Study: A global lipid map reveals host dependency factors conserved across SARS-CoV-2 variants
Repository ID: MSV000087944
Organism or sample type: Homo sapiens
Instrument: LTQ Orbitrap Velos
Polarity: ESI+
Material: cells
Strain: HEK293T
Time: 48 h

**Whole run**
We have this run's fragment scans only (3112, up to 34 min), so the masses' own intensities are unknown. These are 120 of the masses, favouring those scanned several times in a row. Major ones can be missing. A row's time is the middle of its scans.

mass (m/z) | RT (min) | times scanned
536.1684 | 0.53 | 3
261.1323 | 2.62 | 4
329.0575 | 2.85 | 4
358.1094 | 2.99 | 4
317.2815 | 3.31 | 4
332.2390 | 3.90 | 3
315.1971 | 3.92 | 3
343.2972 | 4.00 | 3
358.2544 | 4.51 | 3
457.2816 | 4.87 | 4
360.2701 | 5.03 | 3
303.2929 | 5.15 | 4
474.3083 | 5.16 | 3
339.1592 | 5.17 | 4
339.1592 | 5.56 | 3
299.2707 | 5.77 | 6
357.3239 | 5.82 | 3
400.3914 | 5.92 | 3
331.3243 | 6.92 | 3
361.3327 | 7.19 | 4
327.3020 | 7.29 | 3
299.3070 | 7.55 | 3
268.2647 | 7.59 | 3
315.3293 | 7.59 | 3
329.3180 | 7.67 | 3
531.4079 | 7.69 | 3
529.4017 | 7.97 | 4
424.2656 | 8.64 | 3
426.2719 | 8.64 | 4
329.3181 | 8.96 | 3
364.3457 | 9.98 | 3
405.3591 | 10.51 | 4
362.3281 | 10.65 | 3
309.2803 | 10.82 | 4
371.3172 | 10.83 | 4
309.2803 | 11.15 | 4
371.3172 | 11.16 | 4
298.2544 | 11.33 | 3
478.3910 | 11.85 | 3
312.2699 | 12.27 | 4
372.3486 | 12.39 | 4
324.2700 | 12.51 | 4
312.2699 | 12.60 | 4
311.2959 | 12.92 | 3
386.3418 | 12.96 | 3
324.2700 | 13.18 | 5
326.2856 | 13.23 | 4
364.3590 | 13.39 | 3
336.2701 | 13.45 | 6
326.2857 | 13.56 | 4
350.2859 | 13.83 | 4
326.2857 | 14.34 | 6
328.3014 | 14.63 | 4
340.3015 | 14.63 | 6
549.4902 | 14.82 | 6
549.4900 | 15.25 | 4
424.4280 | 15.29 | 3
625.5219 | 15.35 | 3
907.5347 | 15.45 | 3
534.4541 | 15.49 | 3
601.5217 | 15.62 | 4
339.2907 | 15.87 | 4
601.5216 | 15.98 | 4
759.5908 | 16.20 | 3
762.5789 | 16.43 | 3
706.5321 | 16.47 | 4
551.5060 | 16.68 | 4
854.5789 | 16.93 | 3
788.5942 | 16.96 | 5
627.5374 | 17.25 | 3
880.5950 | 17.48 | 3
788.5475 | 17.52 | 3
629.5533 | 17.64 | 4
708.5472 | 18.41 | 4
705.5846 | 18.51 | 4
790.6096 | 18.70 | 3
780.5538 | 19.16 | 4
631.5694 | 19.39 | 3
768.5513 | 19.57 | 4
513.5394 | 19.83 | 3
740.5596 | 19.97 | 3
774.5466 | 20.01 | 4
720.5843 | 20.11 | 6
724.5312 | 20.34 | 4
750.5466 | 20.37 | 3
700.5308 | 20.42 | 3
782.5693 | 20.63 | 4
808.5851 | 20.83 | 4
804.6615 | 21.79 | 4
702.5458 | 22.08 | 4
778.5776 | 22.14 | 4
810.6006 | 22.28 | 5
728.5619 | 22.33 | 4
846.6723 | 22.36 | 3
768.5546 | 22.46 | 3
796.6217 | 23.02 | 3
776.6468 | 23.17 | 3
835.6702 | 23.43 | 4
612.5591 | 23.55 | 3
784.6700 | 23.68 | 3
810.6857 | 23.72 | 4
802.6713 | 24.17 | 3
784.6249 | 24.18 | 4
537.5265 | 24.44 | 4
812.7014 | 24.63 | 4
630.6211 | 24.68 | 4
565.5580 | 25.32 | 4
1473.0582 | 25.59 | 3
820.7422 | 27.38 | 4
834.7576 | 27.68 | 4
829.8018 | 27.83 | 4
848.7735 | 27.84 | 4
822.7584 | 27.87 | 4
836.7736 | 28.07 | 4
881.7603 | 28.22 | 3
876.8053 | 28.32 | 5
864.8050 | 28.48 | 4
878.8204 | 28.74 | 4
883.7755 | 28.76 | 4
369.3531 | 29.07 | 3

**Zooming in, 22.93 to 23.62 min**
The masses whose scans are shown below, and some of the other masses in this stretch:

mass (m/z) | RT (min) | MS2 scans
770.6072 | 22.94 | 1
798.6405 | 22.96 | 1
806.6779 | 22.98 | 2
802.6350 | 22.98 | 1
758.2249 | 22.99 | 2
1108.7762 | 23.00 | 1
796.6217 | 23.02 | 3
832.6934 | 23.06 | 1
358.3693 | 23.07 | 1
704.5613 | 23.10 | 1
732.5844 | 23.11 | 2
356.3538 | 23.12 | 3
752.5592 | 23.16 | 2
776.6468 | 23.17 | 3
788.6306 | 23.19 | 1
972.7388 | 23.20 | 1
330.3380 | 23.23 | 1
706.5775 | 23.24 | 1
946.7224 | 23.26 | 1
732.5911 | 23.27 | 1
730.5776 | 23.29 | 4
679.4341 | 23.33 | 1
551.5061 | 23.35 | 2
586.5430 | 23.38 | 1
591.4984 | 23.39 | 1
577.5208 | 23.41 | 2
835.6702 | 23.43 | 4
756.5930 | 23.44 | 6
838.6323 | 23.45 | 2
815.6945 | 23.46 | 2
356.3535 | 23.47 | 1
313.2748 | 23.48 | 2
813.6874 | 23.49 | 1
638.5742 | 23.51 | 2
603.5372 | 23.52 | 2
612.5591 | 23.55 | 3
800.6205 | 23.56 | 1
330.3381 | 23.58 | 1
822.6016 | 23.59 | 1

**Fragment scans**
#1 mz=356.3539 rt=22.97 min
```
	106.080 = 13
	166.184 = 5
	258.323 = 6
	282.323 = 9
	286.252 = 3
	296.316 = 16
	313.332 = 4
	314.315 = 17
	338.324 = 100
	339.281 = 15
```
The ion is C22H46NO2+. Much of the strong signal is not assigned to this ion.

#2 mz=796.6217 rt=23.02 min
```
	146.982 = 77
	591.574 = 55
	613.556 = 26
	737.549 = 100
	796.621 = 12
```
Ion formula probably C44H88NNaO7P+. Class: Glycerophospholipids.
Assigned peaks: 146.982 C2H5NaO4P+; 737.549 C41H79NaO7P+; 796.621 precursor

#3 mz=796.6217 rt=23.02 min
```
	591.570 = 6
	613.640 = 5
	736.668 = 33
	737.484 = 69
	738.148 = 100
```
Ion formula probably C44H88NNaO7P+. A better scan would help confirm this. Much of the strong signal is not assigned to this ion.

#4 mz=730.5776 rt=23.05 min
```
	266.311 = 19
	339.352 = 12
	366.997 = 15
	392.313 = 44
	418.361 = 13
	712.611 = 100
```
Ion formula probably C41H81NO7P+. A better scan would help confirm this. Much of the strong signal is not assigned to this ion.

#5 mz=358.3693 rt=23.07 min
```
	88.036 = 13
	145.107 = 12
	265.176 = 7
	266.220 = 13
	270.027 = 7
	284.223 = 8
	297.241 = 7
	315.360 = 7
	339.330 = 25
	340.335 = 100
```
[M+NH4]+ of C22H44O2; a weak lead is Butyl stearate, CCCCCCCCCCCCCCCCCC(=O)OCCCC or something close to it.
Chance of each structure for C22H44O2 [M+NH4]+: Butyl stearate, CCCCCCCCCCCCCCCCCC(=O)OCCCC 19%; behenic-acid, CCCCCCCCCCCCCCCCCCCCCC(=O)O 8%; Decyl laurate, CCCCCCCCCCCC(=O)OCCCCCCCCCC 4%; dodecyl decanoate, CCCCCCCCCCCCOC(=O)CCCCCCCCC 3%; hexadecyl hexanoate, CCCCCCCCCCCCCCCCOC(=O)CCCCC 3%; not listed 63%

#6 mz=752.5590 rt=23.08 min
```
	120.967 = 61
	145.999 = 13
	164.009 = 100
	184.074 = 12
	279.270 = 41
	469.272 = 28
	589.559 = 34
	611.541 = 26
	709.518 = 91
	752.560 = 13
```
Ion formula probably C41H80NNaO7P+. Class: Glycerophospholipids. A better scan would help confirm this.
Assigned peaks: 145.999 C2H6NNaO3P+; 164.009 C2H8NNaO4P+; 279.270 C19H35O+; 469.272 C23H43NaO6P+; 589.559 C39H73O3+; 611.541 C39H72NaO3+; 709.518 C39H75NaO7P+; 752.560 precursor

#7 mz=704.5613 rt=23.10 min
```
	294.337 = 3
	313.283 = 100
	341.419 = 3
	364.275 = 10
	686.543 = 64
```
Ion formula probably C39H79NO7P+. A better scan would help confirm this. Much of the strong signal is not assigned to this ion.

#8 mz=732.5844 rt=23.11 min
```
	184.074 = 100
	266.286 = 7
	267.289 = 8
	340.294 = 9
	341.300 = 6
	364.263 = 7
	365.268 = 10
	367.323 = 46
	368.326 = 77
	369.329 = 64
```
Ion formula probably C41H81NO7P+. What was isolated is the M+2 isotope of that ion.

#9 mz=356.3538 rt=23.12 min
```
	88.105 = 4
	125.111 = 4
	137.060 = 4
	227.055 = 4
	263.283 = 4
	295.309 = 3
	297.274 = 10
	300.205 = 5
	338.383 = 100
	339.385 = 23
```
The ion is C22H46NO2+. Much of the strong signal is not assigned to this ion.

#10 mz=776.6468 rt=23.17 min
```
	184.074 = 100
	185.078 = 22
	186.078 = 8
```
Probably PC O-36:1, C44H88NO7P, as [M+H]+. What was isolated is the M+2 isotope of that ion.

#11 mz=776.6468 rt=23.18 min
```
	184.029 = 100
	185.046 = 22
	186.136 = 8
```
Ion formula probably C44H89NO7P+. What was isolated is the M+2 isotope of that ion.

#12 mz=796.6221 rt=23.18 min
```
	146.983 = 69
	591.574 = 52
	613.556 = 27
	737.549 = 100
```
Ion formula probably C44H88NNaO7P+. Class: Glycerophospholipids.
Assigned peaks: 146.983 C2H5NaO4P+; 591.574 C39H75O3+; 737.549 C41H79NaO7P+

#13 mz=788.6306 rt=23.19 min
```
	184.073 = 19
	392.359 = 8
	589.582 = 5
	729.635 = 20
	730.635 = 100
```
Ion formula probably C43H87N3O7P+.

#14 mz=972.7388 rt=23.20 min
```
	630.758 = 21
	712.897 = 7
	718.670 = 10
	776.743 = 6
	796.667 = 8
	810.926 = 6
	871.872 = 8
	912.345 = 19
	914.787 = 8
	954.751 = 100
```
Ion formula probably C54H102NO13+. A better scan would help confirm this.

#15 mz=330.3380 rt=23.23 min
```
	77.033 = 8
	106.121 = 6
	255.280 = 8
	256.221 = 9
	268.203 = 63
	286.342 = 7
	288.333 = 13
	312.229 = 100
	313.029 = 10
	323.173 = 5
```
Ion formula probably C20H44NO2+. Much of the strong signal is not assigned to this ion.

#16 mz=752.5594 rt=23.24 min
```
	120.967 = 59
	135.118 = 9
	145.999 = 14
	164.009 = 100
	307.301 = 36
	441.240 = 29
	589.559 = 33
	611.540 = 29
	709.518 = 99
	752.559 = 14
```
C41H80NNaO7P+; most likely C41H80NO7P as [M+Na]+. No structure assigned. Class: Glycerophospholipids. A better scan would help confirm this.
Assigned peaks: 135.118 C10H15+; 145.999 C2H6NNaO3P+; 164.009 C2H8NNaO4P+; 307.301 C21H39O+; 441.240 C21H39NaO6P+; 589.559 C39H73O3+; 611.540 C39H72NaO3+; 709.518 C39H75NaO7P+; 752.559 precursor

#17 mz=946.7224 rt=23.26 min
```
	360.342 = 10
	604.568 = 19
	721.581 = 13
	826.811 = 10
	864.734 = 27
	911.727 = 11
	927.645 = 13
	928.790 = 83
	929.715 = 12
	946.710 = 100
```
Ion formula probably C52H100NO13+. A better scan would help confirm this.

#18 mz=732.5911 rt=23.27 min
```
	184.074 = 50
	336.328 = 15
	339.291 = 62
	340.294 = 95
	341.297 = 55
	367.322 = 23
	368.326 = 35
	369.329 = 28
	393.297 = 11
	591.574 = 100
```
Ion formula probably C41H83NO7P+. Class: Glycerophospholipids.
Assigned peaks: 184.074 C5H15NO4P+; 336.328 C22H42NO+; 339.291 C21H39O3+; 367.322 C23H43O3+; 591.574 C39H75O3+

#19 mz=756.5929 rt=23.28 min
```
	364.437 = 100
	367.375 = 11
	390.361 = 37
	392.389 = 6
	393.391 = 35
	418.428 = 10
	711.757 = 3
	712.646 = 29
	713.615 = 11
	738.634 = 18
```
Ion formula probably C43H83NO7P+. A better scan would help confirm this. Much of the strong signal is not assigned to this ion.

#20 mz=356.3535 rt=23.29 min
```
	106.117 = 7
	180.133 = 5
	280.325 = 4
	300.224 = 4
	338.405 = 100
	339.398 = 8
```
The ion is C22H46NO2+. Much of the strong signal is not assigned to this ion.

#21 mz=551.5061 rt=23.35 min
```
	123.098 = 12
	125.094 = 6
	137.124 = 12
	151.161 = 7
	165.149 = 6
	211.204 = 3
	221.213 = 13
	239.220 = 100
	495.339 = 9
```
The ion is C35H67O4+. A better scan would help confirm this. Much of the strong signal is not assigned to this ion.

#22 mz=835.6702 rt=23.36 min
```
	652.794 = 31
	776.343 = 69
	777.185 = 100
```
The ion is C47H93N2NaO6P+. A better scan would help confirm this. Much of the strong signal is not assigned to this ion.

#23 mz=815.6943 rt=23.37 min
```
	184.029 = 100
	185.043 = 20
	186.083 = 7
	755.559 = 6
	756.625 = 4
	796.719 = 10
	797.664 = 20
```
Probably SM 42:2;O2, C47H93N2O6P, as [M+H]+. What was isolated is the M+2 isotope of that ion.

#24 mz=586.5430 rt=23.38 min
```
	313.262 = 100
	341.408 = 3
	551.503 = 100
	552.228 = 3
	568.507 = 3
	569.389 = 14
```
The ion is C35H72NO5+.

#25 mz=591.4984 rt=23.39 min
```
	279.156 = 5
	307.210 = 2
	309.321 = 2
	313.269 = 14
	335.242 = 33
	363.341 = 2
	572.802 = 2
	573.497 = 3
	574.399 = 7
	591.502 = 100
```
The ion is C35H68NaO5+. Another ion of the same compound would help confirm this.

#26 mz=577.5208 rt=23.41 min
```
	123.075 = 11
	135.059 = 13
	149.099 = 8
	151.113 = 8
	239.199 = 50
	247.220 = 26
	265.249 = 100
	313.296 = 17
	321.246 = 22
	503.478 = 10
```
The ion is C37H69O4+. A better scan would help confirm this. Much of the strong signal is not assigned to this ion.

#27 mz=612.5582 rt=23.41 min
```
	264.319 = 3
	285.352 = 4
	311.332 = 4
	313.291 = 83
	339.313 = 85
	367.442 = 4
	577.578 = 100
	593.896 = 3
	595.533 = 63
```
The ion is C37H74NO5+. A better scan would help confirm this.

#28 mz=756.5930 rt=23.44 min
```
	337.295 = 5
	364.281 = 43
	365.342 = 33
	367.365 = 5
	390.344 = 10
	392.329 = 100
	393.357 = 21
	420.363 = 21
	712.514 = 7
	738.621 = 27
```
Ion formula probably C43H83NO7P+. A better scan would help confirm this.
Assigned peaks: 365.342 C24H45O2+; 392.329 C25H44O3+•; 420.363 C23H51NO3P+

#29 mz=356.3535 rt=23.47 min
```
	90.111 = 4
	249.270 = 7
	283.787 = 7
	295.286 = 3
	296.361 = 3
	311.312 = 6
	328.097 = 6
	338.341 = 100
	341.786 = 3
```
Ion formula probably C22H46NO2+.

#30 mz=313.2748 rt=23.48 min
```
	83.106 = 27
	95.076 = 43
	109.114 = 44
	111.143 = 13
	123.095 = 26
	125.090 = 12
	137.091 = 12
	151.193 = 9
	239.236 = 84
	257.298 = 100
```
Ion formula probably C19H37O3+. A better scan would help confirm this. Much of the strong signal is not assigned to this ion.

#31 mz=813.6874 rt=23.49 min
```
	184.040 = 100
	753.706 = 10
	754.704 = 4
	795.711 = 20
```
Probably SM 42:2;O2, C47H93N2O6P, as [M+H]+. A better scan would help confirm this.
Assigned peaks: 184.040 C11H6NO2+

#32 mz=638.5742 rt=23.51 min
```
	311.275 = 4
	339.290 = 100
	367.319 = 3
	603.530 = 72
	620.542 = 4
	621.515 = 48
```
C39H76NO5+; most likely C39H72O5 as [M+NH4]+. No structure assigned.

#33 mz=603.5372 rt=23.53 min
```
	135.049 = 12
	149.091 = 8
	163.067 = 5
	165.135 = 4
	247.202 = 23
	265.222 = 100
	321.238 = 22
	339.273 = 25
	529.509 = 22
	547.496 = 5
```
Ion formula probably C39H71O4+. Much of the strong signal is not assigned to this ion.

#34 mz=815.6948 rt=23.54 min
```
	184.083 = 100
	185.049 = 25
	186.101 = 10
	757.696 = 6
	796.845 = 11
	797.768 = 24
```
Ion formula probably C47H94N2O6P+. What was isolated is the M+2 isotope of that ion.

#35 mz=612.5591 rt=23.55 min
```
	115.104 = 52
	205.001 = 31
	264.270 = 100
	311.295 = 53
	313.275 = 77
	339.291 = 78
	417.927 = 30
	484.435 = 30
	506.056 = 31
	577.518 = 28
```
The ion is C37H74NO5+.

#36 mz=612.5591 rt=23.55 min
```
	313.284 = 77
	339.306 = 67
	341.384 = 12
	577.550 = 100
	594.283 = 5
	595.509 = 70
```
Likely inorganic or metal-containing ion.

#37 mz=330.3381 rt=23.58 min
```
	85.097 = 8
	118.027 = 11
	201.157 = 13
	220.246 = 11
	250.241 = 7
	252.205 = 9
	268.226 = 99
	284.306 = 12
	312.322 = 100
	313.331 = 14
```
Ion formula probably C20H44NO2+. Much of the strong signal is not assigned to this ion.

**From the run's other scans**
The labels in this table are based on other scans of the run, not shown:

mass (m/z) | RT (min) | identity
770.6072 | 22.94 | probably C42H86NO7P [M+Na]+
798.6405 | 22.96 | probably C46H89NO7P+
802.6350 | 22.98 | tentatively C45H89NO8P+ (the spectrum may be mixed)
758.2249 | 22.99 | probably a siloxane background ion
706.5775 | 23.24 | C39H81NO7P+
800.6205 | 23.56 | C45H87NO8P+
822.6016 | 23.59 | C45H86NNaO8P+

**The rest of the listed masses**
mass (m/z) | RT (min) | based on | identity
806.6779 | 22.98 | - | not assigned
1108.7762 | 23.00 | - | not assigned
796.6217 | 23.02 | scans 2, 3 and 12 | tentatively C44H88NNaO7P+
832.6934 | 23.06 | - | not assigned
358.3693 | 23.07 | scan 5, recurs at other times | tentatively Butyl stearate or an isomer, C22H44O2 [M+NH4]+ (perhaps background, or a peak's tail)
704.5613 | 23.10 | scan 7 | tentatively C39H79NO7P+ (the spectrum may be mixed)
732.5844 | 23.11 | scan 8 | perhaps an isotope peak of C41H81NO7P+
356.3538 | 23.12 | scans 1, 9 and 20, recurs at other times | probably C22H46NO2+ (the spectrum may be mixed) (perhaps background, or a peak's tail)
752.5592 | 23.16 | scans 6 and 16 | probably C41H80NO7P [M+Na]+
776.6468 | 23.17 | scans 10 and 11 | perhaps an isotope peak of C44H89NO7P+
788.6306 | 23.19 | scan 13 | tentatively C43H87N3O7P+
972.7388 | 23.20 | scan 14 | tentatively C54H102NO13+
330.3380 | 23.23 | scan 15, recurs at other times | tentatively C20H44NO2+ (the spectrum may be mixed) (perhaps background, or a peak's tail)
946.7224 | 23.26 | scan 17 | tentatively C52H100NO13+
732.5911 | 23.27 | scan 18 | tentatively C41H83NO7P+
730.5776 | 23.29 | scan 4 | tentatively C41H81NO7P+ (the spectrum may be mixed)
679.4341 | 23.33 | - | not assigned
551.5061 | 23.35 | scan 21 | probably C35H67O4+ (the spectrum may be mixed)
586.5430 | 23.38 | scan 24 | probably C35H72NO5+
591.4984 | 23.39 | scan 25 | probably C35H68NaO5+
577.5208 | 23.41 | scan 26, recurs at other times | probably C37H69O4+ (the spectrum may be mixed) (perhaps background, or a peak's tail)
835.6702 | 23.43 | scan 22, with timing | probably [M+Na]+ of the molecule that gives 813.6874 (likely SM 42:2;O2)
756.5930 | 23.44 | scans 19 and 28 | tentatively C43H83NO7P+ (the spectrum may be mixed)
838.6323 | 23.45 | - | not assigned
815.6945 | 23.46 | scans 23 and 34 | perhaps an isotope peak of C47H94N2O6P+
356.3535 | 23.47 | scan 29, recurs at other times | tentatively C22H46NO2+ (perhaps background, or a peak's tail)
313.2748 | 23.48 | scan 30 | tentatively C19H37O3+ (the spectrum may be mixed)
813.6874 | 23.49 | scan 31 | likely SM 42:2;O2, C47H93N2O6P [M+H]+
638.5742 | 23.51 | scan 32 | probably C39H72O5 [M+NH4]+
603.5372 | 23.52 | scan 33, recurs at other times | tentatively C39H71O4+ (the spectrum may be mixed) (perhaps background, or a peak's tail)
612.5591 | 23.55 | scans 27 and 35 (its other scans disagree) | probably C37H74NO5+
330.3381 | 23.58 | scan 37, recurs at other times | tentatively C20H44NO2+ (the spectrum may be mixed) (perhaps background, or a peak's tail)

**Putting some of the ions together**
- At 23.49 min, 2 masses probably come from one molecule, likely SM 42:2;O2 (C47H93N2O6P): 813.6874 [M+H]+ and 835.6702 [M+Na]+.